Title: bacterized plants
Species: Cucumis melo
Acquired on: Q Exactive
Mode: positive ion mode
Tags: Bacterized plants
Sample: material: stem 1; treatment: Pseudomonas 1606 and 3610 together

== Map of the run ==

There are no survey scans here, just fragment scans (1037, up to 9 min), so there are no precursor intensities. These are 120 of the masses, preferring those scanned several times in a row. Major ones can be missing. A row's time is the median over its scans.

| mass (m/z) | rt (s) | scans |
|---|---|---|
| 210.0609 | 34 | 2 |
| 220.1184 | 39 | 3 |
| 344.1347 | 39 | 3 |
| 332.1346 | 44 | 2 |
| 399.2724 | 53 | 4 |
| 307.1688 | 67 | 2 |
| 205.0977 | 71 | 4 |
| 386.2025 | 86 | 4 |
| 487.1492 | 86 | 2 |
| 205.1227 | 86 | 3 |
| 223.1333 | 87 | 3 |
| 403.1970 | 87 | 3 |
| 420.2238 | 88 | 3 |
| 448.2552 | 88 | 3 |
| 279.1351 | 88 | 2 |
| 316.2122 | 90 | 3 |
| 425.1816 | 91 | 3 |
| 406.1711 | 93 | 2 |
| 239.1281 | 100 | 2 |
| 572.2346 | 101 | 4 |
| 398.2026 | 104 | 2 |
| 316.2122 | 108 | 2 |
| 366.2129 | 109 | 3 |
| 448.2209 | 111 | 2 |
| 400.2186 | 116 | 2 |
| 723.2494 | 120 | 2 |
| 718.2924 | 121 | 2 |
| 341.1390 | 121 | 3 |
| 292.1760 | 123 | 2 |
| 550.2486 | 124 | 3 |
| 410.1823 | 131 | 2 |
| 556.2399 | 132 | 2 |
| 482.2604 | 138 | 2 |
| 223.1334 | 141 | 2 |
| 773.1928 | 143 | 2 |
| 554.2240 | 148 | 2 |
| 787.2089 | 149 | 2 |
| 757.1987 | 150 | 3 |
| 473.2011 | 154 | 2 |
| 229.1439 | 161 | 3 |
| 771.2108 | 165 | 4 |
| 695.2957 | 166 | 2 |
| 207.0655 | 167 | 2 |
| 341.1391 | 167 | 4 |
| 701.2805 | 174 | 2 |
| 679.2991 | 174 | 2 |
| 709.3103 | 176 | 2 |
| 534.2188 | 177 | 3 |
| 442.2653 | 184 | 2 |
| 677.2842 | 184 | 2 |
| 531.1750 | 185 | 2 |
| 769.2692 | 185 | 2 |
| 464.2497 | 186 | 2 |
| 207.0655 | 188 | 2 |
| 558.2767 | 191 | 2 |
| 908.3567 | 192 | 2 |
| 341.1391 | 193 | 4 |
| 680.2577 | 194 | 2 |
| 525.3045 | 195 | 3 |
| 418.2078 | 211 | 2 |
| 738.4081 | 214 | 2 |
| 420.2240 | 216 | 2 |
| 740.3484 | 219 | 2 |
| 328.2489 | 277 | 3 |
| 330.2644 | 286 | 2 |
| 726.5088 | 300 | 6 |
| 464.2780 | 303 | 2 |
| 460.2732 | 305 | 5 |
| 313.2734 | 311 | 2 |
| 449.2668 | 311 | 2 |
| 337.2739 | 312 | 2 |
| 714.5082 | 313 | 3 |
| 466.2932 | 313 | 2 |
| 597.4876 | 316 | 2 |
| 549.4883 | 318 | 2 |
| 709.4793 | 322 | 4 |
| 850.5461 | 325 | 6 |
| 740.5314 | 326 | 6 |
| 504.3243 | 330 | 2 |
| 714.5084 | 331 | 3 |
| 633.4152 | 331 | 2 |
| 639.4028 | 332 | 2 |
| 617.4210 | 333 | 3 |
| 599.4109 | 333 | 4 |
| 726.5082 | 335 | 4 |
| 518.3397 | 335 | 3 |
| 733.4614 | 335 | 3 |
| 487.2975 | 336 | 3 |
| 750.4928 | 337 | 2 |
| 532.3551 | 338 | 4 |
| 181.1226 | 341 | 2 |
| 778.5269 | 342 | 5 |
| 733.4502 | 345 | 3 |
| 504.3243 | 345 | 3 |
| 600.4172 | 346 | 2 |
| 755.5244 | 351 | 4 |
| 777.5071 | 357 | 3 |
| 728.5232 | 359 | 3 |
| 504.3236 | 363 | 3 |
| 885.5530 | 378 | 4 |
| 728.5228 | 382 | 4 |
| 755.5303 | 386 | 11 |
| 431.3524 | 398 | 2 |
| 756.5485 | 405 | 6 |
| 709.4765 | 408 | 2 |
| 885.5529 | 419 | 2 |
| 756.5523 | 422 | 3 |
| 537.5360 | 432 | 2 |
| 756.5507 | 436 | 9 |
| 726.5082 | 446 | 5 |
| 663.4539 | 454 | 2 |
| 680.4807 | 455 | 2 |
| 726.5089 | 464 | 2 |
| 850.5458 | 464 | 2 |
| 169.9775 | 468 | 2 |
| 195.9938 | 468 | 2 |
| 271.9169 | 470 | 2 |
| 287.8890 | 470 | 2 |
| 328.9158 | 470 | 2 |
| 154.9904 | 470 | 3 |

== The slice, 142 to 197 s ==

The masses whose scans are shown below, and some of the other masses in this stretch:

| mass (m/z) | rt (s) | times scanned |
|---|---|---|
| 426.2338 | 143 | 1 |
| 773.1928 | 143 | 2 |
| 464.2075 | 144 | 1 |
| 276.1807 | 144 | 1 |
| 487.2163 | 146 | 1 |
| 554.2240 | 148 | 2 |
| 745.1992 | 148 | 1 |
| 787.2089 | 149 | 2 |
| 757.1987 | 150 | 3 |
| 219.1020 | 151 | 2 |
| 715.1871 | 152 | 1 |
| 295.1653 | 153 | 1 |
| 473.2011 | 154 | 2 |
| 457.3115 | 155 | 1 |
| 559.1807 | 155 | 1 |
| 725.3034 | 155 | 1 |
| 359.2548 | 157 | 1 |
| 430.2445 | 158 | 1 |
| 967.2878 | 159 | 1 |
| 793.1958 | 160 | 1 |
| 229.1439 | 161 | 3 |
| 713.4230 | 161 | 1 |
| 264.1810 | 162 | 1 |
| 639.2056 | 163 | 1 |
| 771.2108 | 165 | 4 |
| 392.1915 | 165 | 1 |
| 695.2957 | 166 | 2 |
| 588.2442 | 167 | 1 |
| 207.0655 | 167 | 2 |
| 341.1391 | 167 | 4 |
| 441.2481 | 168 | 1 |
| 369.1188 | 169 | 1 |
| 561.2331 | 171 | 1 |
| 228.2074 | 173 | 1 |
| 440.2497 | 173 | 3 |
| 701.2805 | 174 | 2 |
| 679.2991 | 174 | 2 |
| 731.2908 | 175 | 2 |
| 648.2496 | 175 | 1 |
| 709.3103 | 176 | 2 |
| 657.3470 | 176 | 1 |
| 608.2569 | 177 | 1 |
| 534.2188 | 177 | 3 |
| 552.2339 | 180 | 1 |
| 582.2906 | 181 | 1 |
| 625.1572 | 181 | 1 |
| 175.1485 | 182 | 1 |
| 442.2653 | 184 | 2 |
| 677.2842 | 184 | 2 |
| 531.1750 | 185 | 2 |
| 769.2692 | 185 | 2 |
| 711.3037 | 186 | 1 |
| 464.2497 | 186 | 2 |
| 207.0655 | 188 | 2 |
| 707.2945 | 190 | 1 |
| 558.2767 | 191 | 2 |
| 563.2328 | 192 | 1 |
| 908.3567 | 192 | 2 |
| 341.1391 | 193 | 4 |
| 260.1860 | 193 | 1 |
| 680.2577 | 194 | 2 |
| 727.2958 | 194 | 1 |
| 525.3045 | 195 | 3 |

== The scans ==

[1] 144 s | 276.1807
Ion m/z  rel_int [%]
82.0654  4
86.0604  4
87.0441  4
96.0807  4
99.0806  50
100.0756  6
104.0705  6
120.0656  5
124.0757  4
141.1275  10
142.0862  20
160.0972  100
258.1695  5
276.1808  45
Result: Ion C13H26NO5+, likely [M+H]+ of C13H25NO5; structure open.
Peak assignments:
  m/z 86.0604 C4H8NO+ (loss of C9H18O4)
  m/z 87.0441 C4H7O2+ (loss of C9H19NO3)
  m/z 99.0806 C6H11O+ (loss of C7H15NO4)
  m/z 100.0756 C5H10NO+ (loss of C8H16O4)
  m/z 104.0705 C4H10NO2+ (loss of C9H16O3)
  m/z 120.0656 C4H10NO3+ (loss of C9H16O2)
  m/z 124.0757 C7H10NO+
  m/z 141.1275 C9H17O+ (loss of C4H9NO4)
  m/z 142.0862 C7H12NO2+ (loss of C6H14O3)
  m/z 160.0972 C7H14NO3+ (loss of C6H12O2)
  m/z 258.1695 C13H24NO4+ (loss of H2O)
  m/z 276.1808 C13H26NO5+ precursor

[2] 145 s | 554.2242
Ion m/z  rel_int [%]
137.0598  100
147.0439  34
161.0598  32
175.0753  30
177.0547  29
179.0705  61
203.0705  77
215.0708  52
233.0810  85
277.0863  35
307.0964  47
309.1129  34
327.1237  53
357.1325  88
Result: Ion C26H36NO12+, likely [M+NH4]+ of C26H32O12; structure open.
Peak assignments:
  m/z 137.0598 C8H9O2+
  m/z 147.0439 C9H7O2+
  m/z 161.0598 C10H9O2+
  m/z 175.0753 C11H11O2+
  m/z 177.0547 C10H9O3+
  m/z 179.0705 C10H11O3+
  m/z 203.0705 C12H11O3+
  m/z 215.0708 C13H11O3+
  m/z 233.0810 C13H13O4+
  m/z 277.0863 C18H13O3+
  m/z 327.1237 C19H19O5+
  m/z 357.1325 C20H21O6+ (loss of C6H15NO6)

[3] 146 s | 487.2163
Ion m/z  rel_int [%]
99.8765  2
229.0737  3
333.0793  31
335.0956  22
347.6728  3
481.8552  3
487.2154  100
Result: Ion formula probably C21H36NaO11+. Likely class: Fatty Acyls.
Peak assignments:
  m/z 333.0793 C11H18NaO10+ (loss of C10H18O)
  m/z 335.0956 C11H20NaO10+ (loss of C10H16O)
  m/z 487.2154 C21H36NaO11+ precursor
Structure candidates for C21H36O11 [M+Na]+, most likely first:
  C=CC(C)(CCC=C(C)CO)OC1OC(COC2OCC(O)C(O)C2O)C(O)C(O)C1O (0.22)
  C=CC(C)(CCC=C(C)CO)OC1OC(COC2OCC(O)(CO)C2O)C(O)C(O)C1O (0.08)
  something else (0.70)

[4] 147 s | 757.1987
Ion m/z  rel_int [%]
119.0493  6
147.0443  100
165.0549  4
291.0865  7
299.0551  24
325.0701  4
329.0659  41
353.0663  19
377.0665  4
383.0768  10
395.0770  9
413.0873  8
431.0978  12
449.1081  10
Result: Formula C36H36O18, ion [M+H]+. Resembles Isoorientin-2''-O-(6'''-(E)-P-coumaroyl)-glucoside (Oc1ccc(-c2cc(=O)c3c(O)c(C4OC(CO)C(O)C(O)C4OC4OC(COC(=O)C=Cc5ccc(O)cc5)C(O)C(O)C4O)c(O)cc3o2)cc1O) but not peak for peak; possibly an isomer.
Peak assignments:
  m/z 147.0443 C9H7O2+
  m/z 165.0549 C9H9O3+
  m/z 291.0865 C15H15O6+
  m/z 299.0551 C16H11O6+
  m/z 329.0659 C17H13O7+
  m/z 353.0663 C19H13O7+
  m/z 377.0665 C21H13O7+
  m/z 383.0768 C20H15O8+
  m/z 413.0873 C21H17O9+
  m/z 449.1081 C21H21O11+

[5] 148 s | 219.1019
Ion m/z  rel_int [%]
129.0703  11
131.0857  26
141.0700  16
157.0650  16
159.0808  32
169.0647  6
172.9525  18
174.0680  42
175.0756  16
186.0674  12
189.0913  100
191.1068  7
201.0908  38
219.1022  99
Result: Composition C13H15O3+; not identified further.
Peak assignments:
  m/z 129.0703 C10H9+ (loss of C3H6O3)
  m/z 131.0857 C10H11+ (loss of C3H4O3)
  m/z 141.0700 C11H9+ (loss of C2H6O3)
  m/z 157.0650 C11H9O+ (loss of C2H6O2)
  m/z 159.0808 C11H11O+ (loss of C2H4O2)
  m/z 169.0647 C12H9O+
  m/z 174.0680 C11H10O2+•
  m/z 175.0756 C11H11O2+ (loss of C2H4O)
  m/z 186.0674 C12H10O2+•
  m/z 189.0913 C12H13O2+ (loss of CH2O)
  m/z 191.1068 C12H15O2+ (loss of CO)
  m/z 201.0908 C13H13O2+ (loss of H2O)
  m/z 219.1022 C13H15O3+ precursor

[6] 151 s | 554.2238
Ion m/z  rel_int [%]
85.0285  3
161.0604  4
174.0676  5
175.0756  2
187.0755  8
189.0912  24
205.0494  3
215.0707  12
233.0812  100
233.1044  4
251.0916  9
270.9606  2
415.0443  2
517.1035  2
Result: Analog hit: Isolariciresinol 9'-O-glucoside | COc1cc(C2c3cc(O)c(OC)cc3CC(CO)C2COC2OC(CO)C(O)C(O)C2O)ccc1O | [M+NH4]+ | delta +13.9793 | +O -H2. That gives C26H32O12 ([M+NH4]+). The link is tentative.
Peak assignments:
  m/z 175.0756 C11H11O2+
  m/z 187.0755 C12H11O2+
  m/z 189.0912 C12H13O2+
  m/z 215.0707 C13H11O3+
  m/z 233.0812 C13H13O4+
  m/z 251.0916 C13H15O5+

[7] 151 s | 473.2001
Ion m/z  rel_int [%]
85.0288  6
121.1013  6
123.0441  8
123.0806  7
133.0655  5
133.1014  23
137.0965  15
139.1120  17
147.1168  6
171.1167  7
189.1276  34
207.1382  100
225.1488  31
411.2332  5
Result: Ion C22H33O11+, likely [M+H]+ of C22H32O11; structure open.
Peak assignments:
  m/z 85.0288 C4H5O2+
  m/z 121.1013 C9H13+
  m/z 123.0441 C7H7O2+
  m/z 123.0806 C8H11O+
  m/z 133.0655 C9H9O+
  m/z 133.1014 C10H13+
  m/z 137.0965 C9H13O+
  m/z 139.1120 C9H15O+
  m/z 147.1168 C11H15+
  m/z 171.1167 C13H15+
  m/z 189.1276 C13H17O+
  m/z 207.1382 C13H19O2+
  m/z 225.1488 C13H21O3+

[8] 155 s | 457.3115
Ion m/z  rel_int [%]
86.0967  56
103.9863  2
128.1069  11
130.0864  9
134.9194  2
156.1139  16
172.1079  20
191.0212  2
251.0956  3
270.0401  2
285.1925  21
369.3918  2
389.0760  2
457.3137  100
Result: Ion C21H41N6O5+, likely [M+H]+ of C21H40N6O5; structure open.
Peak assignments:
  m/z 86.0967 C5H12N+
  m/z 128.1069 C7H14NO+
  m/z 130.0864 C6H12NO2+
  m/z 156.1139 C7H14N3O+
  m/z 172.1079 C7H14N3O2+
  m/z 285.1925 C13H25N4O3+ (loss of C8H16N2O2)
  m/z 457.3137 C21H41N6O5+ precursor

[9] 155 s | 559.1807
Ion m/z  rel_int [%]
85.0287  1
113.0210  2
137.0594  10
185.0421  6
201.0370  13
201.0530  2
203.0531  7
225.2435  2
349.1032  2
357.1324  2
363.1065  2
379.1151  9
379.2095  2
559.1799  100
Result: Ion C26H32NaO12+, likely [M+Na]+ of C26H32O12; structure open.
Peak assignments:
  m/z 85.0287 C4H5O2+
  m/z 113.0210 C3H6NaO3+
  m/z 137.0594 C8H9O2+
  m/z 185.0421 C6H10NaO5+
  m/z 201.0370 C6H10NaO6+
  m/z 201.0530 C10H10NaO3+
  m/z 203.0531 C6H12NaO6+
  m/z 379.1151 C20H20NaO6+ (loss of C6H12O6)
  m/z 559.1799 C26H32NaO12+ precursor

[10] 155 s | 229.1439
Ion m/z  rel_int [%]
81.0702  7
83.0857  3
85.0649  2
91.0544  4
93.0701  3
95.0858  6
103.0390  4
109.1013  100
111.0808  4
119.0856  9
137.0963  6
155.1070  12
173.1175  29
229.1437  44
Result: Ion C12H21O4+, likely [M+H]+ of C12H20O4; structure open.
Peak assignments:
  m/z 81.0702 C6H9+ (loss of C6H12O4)
  m/z 95.0858 C7H11+ (loss of C5H10O4)
  m/z 109.1013 C8H13+ (loss of C4H8O4)
  m/z 119.0856 C9H11+
  m/z 137.0963 C9H13O+ (loss of C3H8O3)
  m/z 155.1070 C9H15O2+ (loss of C3H6O2)
  m/z 173.1175 C9H17O3+ (loss of C3H4O)
  m/z 229.1437 C12H21O4+ precursor

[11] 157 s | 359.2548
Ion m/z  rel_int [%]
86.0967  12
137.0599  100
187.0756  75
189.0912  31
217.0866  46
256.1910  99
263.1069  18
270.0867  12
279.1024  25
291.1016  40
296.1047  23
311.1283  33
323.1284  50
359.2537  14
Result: Tentative formulas, best first: C18H35N2O5+ 0.15. Small ions: 86.0967 C5H12N+.

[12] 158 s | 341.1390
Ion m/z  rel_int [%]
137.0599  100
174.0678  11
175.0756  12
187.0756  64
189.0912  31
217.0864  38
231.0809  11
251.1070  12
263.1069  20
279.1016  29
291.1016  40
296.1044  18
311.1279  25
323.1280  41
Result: Composition C20H21O5+; not identified further.
Peak assignments:
  m/z 137.0599 C8H9O2+
  m/z 174.0678 C11H10O2+•
  m/z 175.0756 C11H11O2+ (loss of C9H10O3)
  m/z 187.0756 C12H11O2+ (loss of C8H10O3)
  m/z 189.0912 C12H13O2+ (loss of C8H8O3)
  m/z 217.0864 C13H13O3+ (loss of C7H8O2)
  m/z 231.0809 C17H11O+
  m/z 251.1070 C17H15O2+ (loss of C3H6O3)
  m/z 263.1069 C18H15O2+ (loss of C2H6O3)
  m/z 279.1016 C18H15O3+ (loss of C2H6O2)
  m/z 291.1016 C19H15O3+
  m/z 296.1044 C18H16O4+•
  m/z 311.1279 C19H19O4+ (loss of CH2O)
  m/z 323.1280 C20H19O4+ (loss of H2O)

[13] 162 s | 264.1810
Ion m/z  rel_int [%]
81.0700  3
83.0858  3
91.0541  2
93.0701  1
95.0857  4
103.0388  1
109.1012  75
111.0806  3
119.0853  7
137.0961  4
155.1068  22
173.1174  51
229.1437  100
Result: A weak lead: MG 9:1;O, C12H22O5, [M+NH4]+.
Peak assignments:
  m/z 95.0857 C7H11+
  m/z 109.1012 C8H13+
  m/z 119.0853 C9H11+
  m/z 137.0961 C9H13O+
  m/z 155.1068 C9H15O2+
  m/z 173.1174 C9H17O3+ (loss of C3H9NO2)
  m/z 229.1437 C12H21O4+ (loss of H2O + NH3)

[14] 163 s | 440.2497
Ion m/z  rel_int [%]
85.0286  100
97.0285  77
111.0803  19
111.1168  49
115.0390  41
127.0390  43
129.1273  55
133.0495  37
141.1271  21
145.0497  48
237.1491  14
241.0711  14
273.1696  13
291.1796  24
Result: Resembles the [M+NH4]+ spectrum of 3-Hexenylvicianoside (CCC=CCCOC1OC(COC2OCC(O)C(O)C2O)C(O)C(O)C1O, m/z 412.2177); the precursor differs by +C2H4. So [M+NH4]+ of C19H34O10. The scaffold is a hypothesis.
Peak assignments:
  m/z 85.0286 C4H5O2+
  m/z 97.0285 C5H5O2+
  m/z 111.0803 C7H11O+
  m/z 111.1168 C8H15+
  m/z 115.0390 C5H7O3+
  m/z 127.0390 C6H7O3+
  m/z 129.1273 C8H17O+
  m/z 133.0495 C5H9O4+
  m/z 145.0497 C6H9O4+
  m/z 237.1491 C14H21O3+
  m/z 241.0711 C11H13O6+
  m/z 273.1696 C14H25O5+ (loss of C5H13NO5)
  m/z 291.1796 C14H27O6+ (loss of C5H11NO4)

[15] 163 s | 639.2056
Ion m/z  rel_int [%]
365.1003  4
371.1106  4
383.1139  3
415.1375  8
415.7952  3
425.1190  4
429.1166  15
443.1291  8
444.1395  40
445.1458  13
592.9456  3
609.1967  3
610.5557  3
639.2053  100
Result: Ion C31H36NaO13+, likely [M+Na]+ of C31H36O13; structure open.
Peak assignments:
  m/z 365.1003 C19H18NaO6+
  m/z 371.1106 C18H20NaO7+
  m/z 383.1139 C21H19O7+
  m/z 429.1166 C20H22NaO9+
  m/z 444.1395 C21H25NaO9+•
  m/z 609.1967 C30H34NaO12+ (loss of CH2O)
  m/z 639.2053 C31H36NaO13+ precursor

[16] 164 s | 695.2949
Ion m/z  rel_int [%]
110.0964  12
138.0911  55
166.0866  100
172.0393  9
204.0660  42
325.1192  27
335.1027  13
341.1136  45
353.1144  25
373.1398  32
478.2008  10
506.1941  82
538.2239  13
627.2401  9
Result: Ion C35H43N4O11+, likely [M+H]+ of C35H42N4O11; structure open. Likely class: Tetrapyrroles and derivatives.
Peak assignments:
  m/z 110.0964 C7H12N+
  m/z 138.0911 C8H12NO+
  m/z 166.0866 C9H12NO2+
  m/z 172.0393 C10H6NO2+
  m/z 204.0660 C11H10NO3+
  m/z 325.1192 C18H17N2O4+
  m/z 335.1027 C19H15N2O4+
  m/z 341.1136 C18H17N2O5+
  m/z 353.1144 C19H17N2O5+
  m/z 373.1398 C19H21N2O6+
  m/z 538.2239 C33H32NO6+

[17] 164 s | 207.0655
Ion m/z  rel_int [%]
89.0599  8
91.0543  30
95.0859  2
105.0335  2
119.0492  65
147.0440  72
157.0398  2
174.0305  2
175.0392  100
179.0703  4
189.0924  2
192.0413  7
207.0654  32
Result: Composition C11H11O4+; not identified further. Likely class: Cinnamic acids and derivatives.
Peak assignments:
  m/z 91.0543 C7H7+ (loss of C4H4O4)
  m/z 119.0492 C8H7O+ (loss of C3H4O3)
  m/z 147.0440 C9H7O2+ (loss of C2H4O2)
  m/z 175.0392 C10H7O3+ (loss of CH4O)
  m/z 207.0654 C11H11O4+ precursor

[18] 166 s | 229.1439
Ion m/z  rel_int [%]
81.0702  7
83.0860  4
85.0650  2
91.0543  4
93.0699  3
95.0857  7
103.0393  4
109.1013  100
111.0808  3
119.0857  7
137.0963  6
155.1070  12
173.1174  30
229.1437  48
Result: Elutes with scan 13, and together they fit one molecule, C12H22O5, as [M+NH4]+ there and [M+H-H2O]+ here. So this ion is probably C12H21O4+.
Peak assignments:
  m/z 81.0702 C6H9+ (loss of C6H12O4)
  m/z 83.0860 C6H11+ (loss of C6H10O4)
  m/z 95.0857 C7H11+ (loss of C5H10O4)
  m/z 103.0393 C4H7O3+ (loss of C8H14O)
  m/z 109.1013 C8H13+ (loss of C4H8O4)
  m/z 119.0857 C9H11+
  m/z 137.0963 C9H13O+ (loss of C3H8O3)
  m/z 155.1070 C9H15O2+ (loss of C3H6O2)
  m/z 173.1174 C9H17O3+ (loss of C3H4O)
  m/z 229.1437 C12H21O4+ precursor

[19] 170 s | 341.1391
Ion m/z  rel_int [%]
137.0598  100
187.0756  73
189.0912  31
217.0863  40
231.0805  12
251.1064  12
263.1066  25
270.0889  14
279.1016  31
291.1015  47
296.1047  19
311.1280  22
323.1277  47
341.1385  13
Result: Composition C20H21O5+; not identified further.
Peak assignments:
  m/z 137.0598 C8H9O2+
  m/z 187.0756 C12H11O2+ (loss of C8H10O3)
  m/z 189.0912 C12H13O2+ (loss of C8H8O3)
  m/z 217.0863 C13H13O3+ (loss of C7H8O2)
  m/z 231.0805 C17H11O+
  m/z 251.1064 C17H15O2+ (loss of C3H6O3)
  m/z 263.1066 C18H15O2+ (loss of C2H6O3)
  m/z 270.0889 C16H14O4+•
  m/z 279.1016 C18H15O3+ (loss of C2H6O2)
  m/z 291.1015 C19H15O3+
  m/z 296.1047 C18H16O4+•
  m/z 311.1280 C19H19O4+ (loss of CH2O)
  m/z 323.1277 C20H19O4+ (loss of H2O)
  m/z 341.1385 C20H21O5+ precursor

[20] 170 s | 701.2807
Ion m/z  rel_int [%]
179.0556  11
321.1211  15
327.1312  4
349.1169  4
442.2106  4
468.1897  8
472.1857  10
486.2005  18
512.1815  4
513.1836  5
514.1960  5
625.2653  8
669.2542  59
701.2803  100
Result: Ion C35H42N4NaO10+, likely [M+Na]+ of C35H42N4O10; structure open.
Peak assignments:
  m/z 321.1211 C17H18N2NaO3+
  m/z 349.1169 C18H18N2NaO4+
  m/z 442.2106 C25H29N3NaO3+
  m/z 468.1897 C26H27N3NaO4+
  m/z 486.2005 C26H29N3NaO5+
  m/z 669.2542 C34H38N4NaO9+ (loss of CH4O)
  m/z 701.2803 C35H42N4NaO10+ precursor
Structure candidates for C35H42N4O10 [M+Na]+, most likely first:
  Hv-NCC-1, COC(=O)C1C(=O)c2c([nH]c(Cc3[nH]c(C=O)c(C)c3CCO)c2C)C1c1[nH]c(CC2NC(=O)C(C(O)CO)=C2C)c(C)c1CCC(=O)O (0.40)
  something else (0.60)

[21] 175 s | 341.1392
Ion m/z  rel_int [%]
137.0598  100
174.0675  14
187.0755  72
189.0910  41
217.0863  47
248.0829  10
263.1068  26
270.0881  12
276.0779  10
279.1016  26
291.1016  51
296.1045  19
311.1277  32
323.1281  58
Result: Composition C20H21O5+; not identified further.
Peak assignments:
  m/z 137.0598 C8H9O2+
  m/z 174.0675 C11H10O2+•
  m/z 187.0755 C12H11O2+ (loss of C8H10O3)
  m/z 189.0910 C12H13O2+ (loss of C8H8O3)
  m/z 217.0863 C13H13O3+ (loss of C7H8O2)
  m/z 248.0829 C17H12O2+•
  m/z 263.1068 C18H15O2+ (loss of C2H6O3)
  m/z 270.0881 C16H14O4+•
  m/z 276.0779 C18H12O3+•
  m/z 279.1016 C18H15O3+ (loss of C2H6O2)
  m/z 291.1016 C19H15O3+
  m/z 296.1045 C18H16O4+•
  m/z 311.1277 C19H19O4+ (loss of CH2O)
  m/z 323.1281 C20H19O4+ (loss of H2O)

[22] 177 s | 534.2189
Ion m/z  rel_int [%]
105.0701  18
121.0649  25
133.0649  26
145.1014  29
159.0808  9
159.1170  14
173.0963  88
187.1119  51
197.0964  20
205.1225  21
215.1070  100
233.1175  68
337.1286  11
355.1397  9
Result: Ion C23H36NO13+, likely [M+NH4]+ of C23H32O13; structure open.
Peak assignments:
  m/z 105.0701 C8H9+
  m/z 121.0649 C8H9O+
  m/z 133.0649 C9H9O+
  m/z 145.1014 C11H13+
  m/z 159.0808 C11H11O+
  m/z 159.1170 C12H15+
  m/z 173.0963 C12H13O+
  m/z 187.1119 C13H15O+
  m/z 197.0964 C14H13O+
  m/z 205.1225 C13H17O2+
  m/z 215.1070 C14H15O2+
  m/z 233.1175 C14H17O3+
  m/z 337.1286 C17H21O7+ (loss of C6H15NO6)
  m/z 355.1397 C17H23O8+ (loss of C6H13NO5)

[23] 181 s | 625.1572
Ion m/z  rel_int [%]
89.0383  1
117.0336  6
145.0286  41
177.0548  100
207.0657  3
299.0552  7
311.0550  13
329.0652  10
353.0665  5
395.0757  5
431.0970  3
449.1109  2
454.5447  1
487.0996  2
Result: Tentatively COc1cc(C=CC(=O)OC2C(c3c(O)cc4oc(-c5ccc(O)c(O)c5)cc(=O)c4c3O)OC(CO)C(O)C2O)ccc1O or a related isomer (C31H28O14, [M+H]+). Likely class: Flavonoids.
Peak assignments:
  m/z 117.0336 C8H5O+
  m/z 145.0286 C9H5O2+
  m/z 177.0548 C10H9O3+
  m/z 299.0552 C16H11O6+
  m/z 311.0550 C17H11O6+
  m/z 329.0652 C17H13O7+
  m/z 353.0665 C19H13O7+
  m/z 395.0757 C21H15O8+
Structure candidates for C31H28O14 [M+H]+, most likely first:
  COc1cc(C=CC(=O)OC2C(c3c(O)cc4oc(-c5ccc(O)c(O)c5)cc(=O)c4c3O)OC(CO)C(O)C2O)ccc1O (0.22)
  2''-O-Feruloylorientin, COc1cc(C=CC(=O)OC2C(c3c(O)cc(O)c4c(=O)cc(-c5ccc(O)c(O)c5)oc34)OC(CO)C(O)C2O)ccc1O (0.04)
  COc1cc(C=CC(=O)OCC2OC(c3c(O)cc4oc(-c5ccc(O)c(O)c5)cc(=O)c4c3O)C(O)C(O)C2O)ccc1O (0.04)
  something else (0.70)

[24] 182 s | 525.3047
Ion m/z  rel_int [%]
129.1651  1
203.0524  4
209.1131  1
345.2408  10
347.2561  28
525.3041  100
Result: Ion C26H46NaO9+, likely [M+Na]+ of C26H46O9; structure open.
Peak assignments:
  m/z 203.0524 C6H12NaO6+
  m/z 345.2408 C20H34NaO3+ (loss of C6H12O6)
  m/z 347.2561 C20H36NaO3+ (loss of C6H10O6)
  m/z 525.3041 C26H46NaO9+ precursor

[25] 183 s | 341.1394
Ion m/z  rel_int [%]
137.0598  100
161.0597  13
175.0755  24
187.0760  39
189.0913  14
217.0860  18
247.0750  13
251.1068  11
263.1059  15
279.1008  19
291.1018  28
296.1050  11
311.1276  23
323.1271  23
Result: Composition C20H21O5+; not identified further.
Peak assignments:
  m/z 137.0598 C8H9O2+
  m/z 161.0597 C10H9O2+ (loss of C10H12O3)
  m/z 175.0755 C11H11O2+ (loss of C9H10O3)
  m/z 187.0760 C12H11O2+ (loss of C8H10O3)
  m/z 189.0913 C12H13O2+ (loss of C8H8O3)
  m/z 217.0860 C13H13O3+ (loss of C7H8O2)
  m/z 247.0750 C17H11O2+
  m/z 251.1068 C17H15O2+ (loss of C3H6O3)
  m/z 263.1059 C18H15O2+ (loss of C2H6O3)
  m/z 279.1008 C18H15O3+ (loss of C2H6O2)
  m/z 291.1018 C19H15O3+
  m/z 296.1050 C18H16O4+•
  m/z 311.1276 C19H19O4+ (loss of CH2O)
  m/z 323.1271 C20H19O4+ (loss of H2O)

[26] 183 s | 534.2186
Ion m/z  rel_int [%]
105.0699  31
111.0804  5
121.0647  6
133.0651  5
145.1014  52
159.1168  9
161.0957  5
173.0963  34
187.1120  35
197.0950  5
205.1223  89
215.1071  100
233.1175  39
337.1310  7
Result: Ion C23H36NO13+, likely [M+NH4]+ of C23H32O13; structure open.
Peak assignments:
  m/z 105.0699 C8H9+
  m/z 111.0804 C7H11O+
  m/z 121.0647 C8H9O+
  m/z 133.0651 C9H9O+
  m/z 145.1014 C11H13+
  m/z 159.1168 C12H15+
  m/z 161.0957 C11H13O+
  m/z 173.0963 C12H13O+
  m/z 187.1120 C13H15O+
  m/z 205.1223 C13H17O2+
  m/z 215.1071 C14H15O2+
  m/z 233.1175 C14H17O3+

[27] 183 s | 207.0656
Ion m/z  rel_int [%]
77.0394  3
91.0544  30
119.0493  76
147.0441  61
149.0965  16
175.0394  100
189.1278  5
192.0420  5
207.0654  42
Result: Composition C11H11O4+; not identified further. Likely class: Cinnamic acids and derivatives.
Peak assignments:
  m/z 91.0544 C7H7+ (loss of C4H4O4)
  m/z 119.0493 C8H7O+ (loss of C3H4O3)
  m/z 147.0441 C9H7O2+ (loss of C2H4O2)
  m/z 175.0394 C10H7O3+ (loss of CH4O)
  m/z 207.0654 C11H11O4+ precursor

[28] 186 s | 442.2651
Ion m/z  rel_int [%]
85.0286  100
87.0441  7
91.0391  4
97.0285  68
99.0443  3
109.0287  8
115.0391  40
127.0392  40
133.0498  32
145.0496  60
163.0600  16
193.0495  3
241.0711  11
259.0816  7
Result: 2-octoxy-6-[[(2S,3R,4S,5R)-3,4,5-trihydroxyoxan-2-yl]oxymethyl]oxane-3,4,5-triol, C19H36O10, [M+NH4]+, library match (level 2). SMILES CCCCCCCCOC1OC(COC2OCC(O)C(O)C2O)C(O)C(O)C1O No standard was run, so an isomer is possible. Belongs to Lipids and lipid-like molecules / Fatty Acyls.
Peak assignments:
  m/z 85.0286 C4H5O2+
  m/z 87.0441 C4H7O2+
  m/z 91.0391 C3H7O3+
  m/z 97.0285 C5H5O2+
  m/z 99.0443 C5H7O2+
  m/z 109.0287 C6H5O2+
  m/z 115.0391 C5H7O3+
  m/z 127.0392 C6H7O3+
  m/z 133.0498 C5H9O4+
  m/z 145.0496 C6H9O4+
  m/z 163.0600 C6H11O5+
  m/z 193.0495 C10H9O4+
  m/z 241.0711 C11H13O6+

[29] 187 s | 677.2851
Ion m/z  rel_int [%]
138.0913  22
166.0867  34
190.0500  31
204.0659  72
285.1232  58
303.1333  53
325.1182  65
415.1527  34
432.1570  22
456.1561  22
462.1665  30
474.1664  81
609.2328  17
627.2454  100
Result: Ion C35H41N4O10+, likely [M+H]+ of C35H40N4O10; structure open. Likely class: Tetrapyrroles and derivatives.
Peak assignments:
  m/z 138.0913 C8H12NO+
  m/z 166.0867 C9H12NO2+
  m/z 190.0500 C10H8NO3+
  m/z 204.0659 C11H10NO3+
  m/z 285.1232 C16H17N2O3+
  m/z 303.1333 C16H19N2O4+
  m/z 325.1182 C18H17N2O4+
  m/z 432.1570 C24H22N3O5+
  m/z 456.1561 C26H22N3O5+
  m/z 462.1665 C25H24N3O6+
  m/z 474.1664 C26H24N3O6+
  m/z 627.2454 C34H35N4O8+

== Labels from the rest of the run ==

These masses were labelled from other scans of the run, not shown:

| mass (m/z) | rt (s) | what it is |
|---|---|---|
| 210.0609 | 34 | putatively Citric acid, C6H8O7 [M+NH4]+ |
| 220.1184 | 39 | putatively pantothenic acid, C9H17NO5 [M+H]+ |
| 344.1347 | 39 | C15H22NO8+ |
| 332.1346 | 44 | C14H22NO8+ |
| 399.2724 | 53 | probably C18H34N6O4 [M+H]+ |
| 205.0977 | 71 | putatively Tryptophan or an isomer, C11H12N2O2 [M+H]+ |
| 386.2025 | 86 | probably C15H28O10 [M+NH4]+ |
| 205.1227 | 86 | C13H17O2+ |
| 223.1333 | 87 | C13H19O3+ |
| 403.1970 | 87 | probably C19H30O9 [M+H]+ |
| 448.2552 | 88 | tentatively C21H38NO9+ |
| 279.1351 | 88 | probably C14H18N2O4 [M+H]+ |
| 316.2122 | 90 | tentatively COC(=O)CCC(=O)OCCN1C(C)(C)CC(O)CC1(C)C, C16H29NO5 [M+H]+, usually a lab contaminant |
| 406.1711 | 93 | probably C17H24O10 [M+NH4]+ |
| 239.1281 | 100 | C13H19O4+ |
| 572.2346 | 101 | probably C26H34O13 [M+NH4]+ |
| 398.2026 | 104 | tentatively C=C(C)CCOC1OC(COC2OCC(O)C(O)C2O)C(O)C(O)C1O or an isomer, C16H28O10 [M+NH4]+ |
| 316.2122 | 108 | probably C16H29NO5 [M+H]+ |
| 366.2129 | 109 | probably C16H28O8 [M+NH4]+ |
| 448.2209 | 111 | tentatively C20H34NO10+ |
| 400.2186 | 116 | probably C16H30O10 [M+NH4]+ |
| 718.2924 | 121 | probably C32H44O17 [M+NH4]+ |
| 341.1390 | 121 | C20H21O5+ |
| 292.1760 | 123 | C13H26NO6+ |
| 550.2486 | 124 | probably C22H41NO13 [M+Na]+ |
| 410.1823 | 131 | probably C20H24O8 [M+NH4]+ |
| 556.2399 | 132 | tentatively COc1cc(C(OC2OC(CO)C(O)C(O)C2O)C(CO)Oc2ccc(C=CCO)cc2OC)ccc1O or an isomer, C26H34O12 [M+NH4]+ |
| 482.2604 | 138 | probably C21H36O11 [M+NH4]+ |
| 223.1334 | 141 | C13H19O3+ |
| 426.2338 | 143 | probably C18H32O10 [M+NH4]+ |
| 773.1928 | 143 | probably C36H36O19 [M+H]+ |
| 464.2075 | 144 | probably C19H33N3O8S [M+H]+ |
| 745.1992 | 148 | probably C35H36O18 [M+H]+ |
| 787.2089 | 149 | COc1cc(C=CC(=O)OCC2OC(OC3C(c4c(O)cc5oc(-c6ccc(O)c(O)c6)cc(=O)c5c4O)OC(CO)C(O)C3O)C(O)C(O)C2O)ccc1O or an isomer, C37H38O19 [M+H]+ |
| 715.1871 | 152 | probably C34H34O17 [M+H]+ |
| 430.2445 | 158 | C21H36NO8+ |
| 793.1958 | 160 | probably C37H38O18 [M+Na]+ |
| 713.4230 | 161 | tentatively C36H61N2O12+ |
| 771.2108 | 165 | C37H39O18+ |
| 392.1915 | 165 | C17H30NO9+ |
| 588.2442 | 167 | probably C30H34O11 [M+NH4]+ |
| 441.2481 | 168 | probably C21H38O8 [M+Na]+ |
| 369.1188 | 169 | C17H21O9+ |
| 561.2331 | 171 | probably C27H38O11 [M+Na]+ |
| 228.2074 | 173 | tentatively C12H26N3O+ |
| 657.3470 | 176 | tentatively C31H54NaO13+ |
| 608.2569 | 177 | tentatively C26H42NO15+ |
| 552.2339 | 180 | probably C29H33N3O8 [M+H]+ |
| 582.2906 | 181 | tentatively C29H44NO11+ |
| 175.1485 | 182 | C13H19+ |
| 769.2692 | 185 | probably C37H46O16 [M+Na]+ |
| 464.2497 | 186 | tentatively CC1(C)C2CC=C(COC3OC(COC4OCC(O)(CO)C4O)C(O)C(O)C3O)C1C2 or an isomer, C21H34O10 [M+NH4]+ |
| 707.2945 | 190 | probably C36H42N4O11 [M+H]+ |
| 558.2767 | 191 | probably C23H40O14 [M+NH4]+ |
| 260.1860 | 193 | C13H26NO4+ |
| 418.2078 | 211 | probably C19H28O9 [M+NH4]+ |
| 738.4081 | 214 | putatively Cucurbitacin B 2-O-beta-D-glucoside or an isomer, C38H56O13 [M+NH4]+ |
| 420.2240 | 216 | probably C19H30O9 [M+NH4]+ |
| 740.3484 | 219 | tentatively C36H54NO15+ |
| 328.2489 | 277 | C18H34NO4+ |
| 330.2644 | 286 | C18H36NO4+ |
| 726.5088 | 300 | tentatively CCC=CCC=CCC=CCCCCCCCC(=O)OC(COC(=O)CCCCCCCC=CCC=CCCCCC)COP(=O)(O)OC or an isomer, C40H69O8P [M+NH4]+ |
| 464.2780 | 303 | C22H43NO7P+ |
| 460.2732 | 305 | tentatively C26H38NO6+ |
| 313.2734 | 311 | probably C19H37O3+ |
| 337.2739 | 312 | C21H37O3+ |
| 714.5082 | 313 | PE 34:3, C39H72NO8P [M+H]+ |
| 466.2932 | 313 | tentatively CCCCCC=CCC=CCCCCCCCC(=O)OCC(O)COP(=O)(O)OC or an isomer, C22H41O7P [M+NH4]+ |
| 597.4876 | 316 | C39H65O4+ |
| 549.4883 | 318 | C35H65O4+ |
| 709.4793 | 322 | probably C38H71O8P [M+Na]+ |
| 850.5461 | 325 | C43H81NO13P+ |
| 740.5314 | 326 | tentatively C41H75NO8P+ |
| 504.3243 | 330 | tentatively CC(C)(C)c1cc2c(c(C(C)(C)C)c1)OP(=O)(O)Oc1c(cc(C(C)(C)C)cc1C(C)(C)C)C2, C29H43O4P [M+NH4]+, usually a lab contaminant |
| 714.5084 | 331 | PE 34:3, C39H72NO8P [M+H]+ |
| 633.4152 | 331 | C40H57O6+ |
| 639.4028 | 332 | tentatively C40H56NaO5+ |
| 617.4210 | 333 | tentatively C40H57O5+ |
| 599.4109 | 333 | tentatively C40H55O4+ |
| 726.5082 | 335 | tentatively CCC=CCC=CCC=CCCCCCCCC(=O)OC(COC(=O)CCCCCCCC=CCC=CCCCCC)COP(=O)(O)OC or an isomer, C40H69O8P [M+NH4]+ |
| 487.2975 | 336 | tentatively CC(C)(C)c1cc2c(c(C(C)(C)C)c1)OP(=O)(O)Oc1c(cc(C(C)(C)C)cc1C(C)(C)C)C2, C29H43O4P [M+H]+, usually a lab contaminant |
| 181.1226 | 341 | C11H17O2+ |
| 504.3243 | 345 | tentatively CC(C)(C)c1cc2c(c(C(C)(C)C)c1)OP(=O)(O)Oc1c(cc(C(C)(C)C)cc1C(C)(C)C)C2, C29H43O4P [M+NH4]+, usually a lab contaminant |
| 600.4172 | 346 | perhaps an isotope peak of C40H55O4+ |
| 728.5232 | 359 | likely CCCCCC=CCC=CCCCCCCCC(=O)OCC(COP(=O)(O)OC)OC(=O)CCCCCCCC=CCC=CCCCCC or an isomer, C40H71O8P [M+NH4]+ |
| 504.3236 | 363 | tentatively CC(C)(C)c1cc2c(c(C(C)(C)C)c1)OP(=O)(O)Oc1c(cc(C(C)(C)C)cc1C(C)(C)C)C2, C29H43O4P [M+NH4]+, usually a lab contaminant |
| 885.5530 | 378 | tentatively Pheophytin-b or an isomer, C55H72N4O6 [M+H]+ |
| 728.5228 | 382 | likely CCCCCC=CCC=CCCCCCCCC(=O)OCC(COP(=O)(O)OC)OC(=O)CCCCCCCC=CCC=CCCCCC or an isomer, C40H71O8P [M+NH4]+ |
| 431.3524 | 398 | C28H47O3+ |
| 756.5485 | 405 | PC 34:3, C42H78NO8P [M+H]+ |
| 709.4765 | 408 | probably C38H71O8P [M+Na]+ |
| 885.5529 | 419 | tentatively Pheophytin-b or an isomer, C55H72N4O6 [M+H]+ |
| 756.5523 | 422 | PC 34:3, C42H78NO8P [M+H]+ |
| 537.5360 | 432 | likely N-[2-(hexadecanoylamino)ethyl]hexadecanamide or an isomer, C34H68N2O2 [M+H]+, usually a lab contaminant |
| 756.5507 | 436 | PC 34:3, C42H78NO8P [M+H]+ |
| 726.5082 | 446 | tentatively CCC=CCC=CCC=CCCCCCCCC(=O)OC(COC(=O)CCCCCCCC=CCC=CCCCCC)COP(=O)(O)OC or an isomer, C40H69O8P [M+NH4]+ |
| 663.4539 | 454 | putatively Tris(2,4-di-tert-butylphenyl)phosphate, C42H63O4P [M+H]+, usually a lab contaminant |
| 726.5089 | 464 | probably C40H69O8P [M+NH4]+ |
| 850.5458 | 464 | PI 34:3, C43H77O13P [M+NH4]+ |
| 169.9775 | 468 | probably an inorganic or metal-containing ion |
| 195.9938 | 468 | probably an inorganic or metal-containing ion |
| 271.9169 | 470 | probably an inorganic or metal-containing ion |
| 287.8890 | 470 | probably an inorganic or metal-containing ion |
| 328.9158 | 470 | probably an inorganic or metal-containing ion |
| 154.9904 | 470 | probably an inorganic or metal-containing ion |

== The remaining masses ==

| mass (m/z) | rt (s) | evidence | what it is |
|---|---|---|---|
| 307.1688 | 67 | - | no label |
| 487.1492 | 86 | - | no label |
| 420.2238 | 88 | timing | probably [M+NH4]+ of the molecule that gives 403.1970 (C19H30O9) |
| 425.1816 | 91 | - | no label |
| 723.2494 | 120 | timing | probably [M+Na]+ of the molecule that gives 718.2924 (C32H44O17) |
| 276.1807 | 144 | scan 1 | probably C13H25NO5 [M+H]+ |
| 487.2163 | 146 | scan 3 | tentatively C21H36NaO11+ |
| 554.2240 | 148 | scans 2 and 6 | probably C26H32O12 [M+NH4]+ |
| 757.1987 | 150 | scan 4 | tentatively Isoorientin-2''-O-(6'''-(E)-P-coumaroyl)-glucoside or an isomer, C36H36O18 [M+H]+ |
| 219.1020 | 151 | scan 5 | C13H15O3+ |
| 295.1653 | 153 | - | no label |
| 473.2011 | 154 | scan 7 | probably C22H32O11 [M+H]+ |
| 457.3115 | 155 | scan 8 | probably C21H40N6O5 [M+H]+ |
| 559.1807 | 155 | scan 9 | probably C26H32O12 [M+Na]+ |
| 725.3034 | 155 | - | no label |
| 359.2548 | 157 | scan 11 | no label |
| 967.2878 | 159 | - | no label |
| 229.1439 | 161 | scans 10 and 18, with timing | probably [M+H-H2O]+ of the molecule that gives 264.1810 (tentatively MG 9:1;O) |
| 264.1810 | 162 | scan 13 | tentatively MG 9:1;O, C12H22O5 [M+NH4]+ |
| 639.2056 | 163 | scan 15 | probably C31H36O13 [M+Na]+ |
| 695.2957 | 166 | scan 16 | probably C35H42N4O11 [M+H]+ |
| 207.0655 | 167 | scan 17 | C11H11O4+ |
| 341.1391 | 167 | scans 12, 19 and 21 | C20H21O5+ |
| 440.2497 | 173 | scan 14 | probably C19H34O10 [M+NH4]+ |
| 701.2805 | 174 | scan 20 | probably C35H42N4O10 [M+Na]+ |
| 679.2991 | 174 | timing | probably [M+H]+ of the molecule that gives 701.2805 (C35H42N4O10) |
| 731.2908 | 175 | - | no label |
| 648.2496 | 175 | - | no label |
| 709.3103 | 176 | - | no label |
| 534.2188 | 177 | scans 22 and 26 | probably C23H32O13 [M+NH4]+ |
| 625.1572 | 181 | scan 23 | tentatively COc1cc(C=CC(=O)OC2C(c3c(O)cc4oc(-c5ccc(O)c(O)c5)cc(=O)c4c3O)OC(CO)C(O)C2O)ccc1O or an isomer, C31H28O14 [M+H]+ |
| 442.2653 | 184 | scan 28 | putatively 2-octoxy-6-[[(2S,3R,4S,5R)-3,4,5-trihydroxyoxan-2-yl]oxymethyl]oxane-3,4,5-triol or an isomer, C19H36O10 [M+NH4]+ |
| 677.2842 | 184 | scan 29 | probably C35H40N4O10 [M+H]+ |
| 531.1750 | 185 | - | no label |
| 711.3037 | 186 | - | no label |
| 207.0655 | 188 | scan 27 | C11H11O4+ |
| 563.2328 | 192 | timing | probably [M+Na]+ of the molecule that gives 558.2767 (C23H40O14) |
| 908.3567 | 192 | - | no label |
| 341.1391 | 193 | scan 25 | C20H21O5+ |
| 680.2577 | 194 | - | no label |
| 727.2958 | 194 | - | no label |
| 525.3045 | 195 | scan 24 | probably C26H46O9 [M+Na]+ |
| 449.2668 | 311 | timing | probably [M+H]+ of the molecule that gives 466.2932 (tentatively CCCCCC=CCC=CCCCCCCCC(=O)OCC(O)COP(=O)(O)OC or an isomer) |
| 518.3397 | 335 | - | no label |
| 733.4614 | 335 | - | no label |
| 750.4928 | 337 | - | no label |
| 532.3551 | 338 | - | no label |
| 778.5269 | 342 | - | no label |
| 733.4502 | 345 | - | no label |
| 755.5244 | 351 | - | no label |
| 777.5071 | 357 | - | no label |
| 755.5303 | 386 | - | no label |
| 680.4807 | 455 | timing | probably [M+NH4]+ of the molecule that gives 663.4539 (putatively Tris(2,4-di-tert-butylphenyl)phosphate), usually a lab contaminant |

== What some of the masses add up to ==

- At 87 s, 2 masses probably come from one molecule, C19H30O9: 403.1970 [M+H]+ and 420.2238 [M+NH4]+.
- At 121 s, 2 masses probably come from one molecule, C32H44O17: 718.2924 [M+NH4]+ and 723.2494 [M+Na]+.
- At 162 s, 2 masses probably come from one molecule, tentatively MG 9:1;O (C12H22O5): 264.1810 [M+NH4]+ and 229.1439 [M+H-H2O]+.
- At 174 s, 2 masses probably come from one molecule, C35H42N4O10: 701.2805 [M+Na]+ and 679.2991 [M+H]+.
- At 191 s, 2 masses probably come from one molecule, C23H40O14: 558.2767 [M+NH4]+ and 563.2328 [M+Na]+.
- At 313 s, 2 masses probably come from one molecule, tentatively CCCCCC=CCC=CCCCCCCCC(=O)OCC(O)COP(=O)(O)OC or an isomer (C22H41O7P): 466.2932 [M+NH4]+ and 449.2668 [M+H]+.
- At 454 s, 2 masses probably come from one molecule, putatively Tris(2,4-di-tert-butylphenyl)phosphate (C42H63O4P), usually a lab contaminant: 663.4539 [M+H]+ and 680.4807 [M+NH4]+.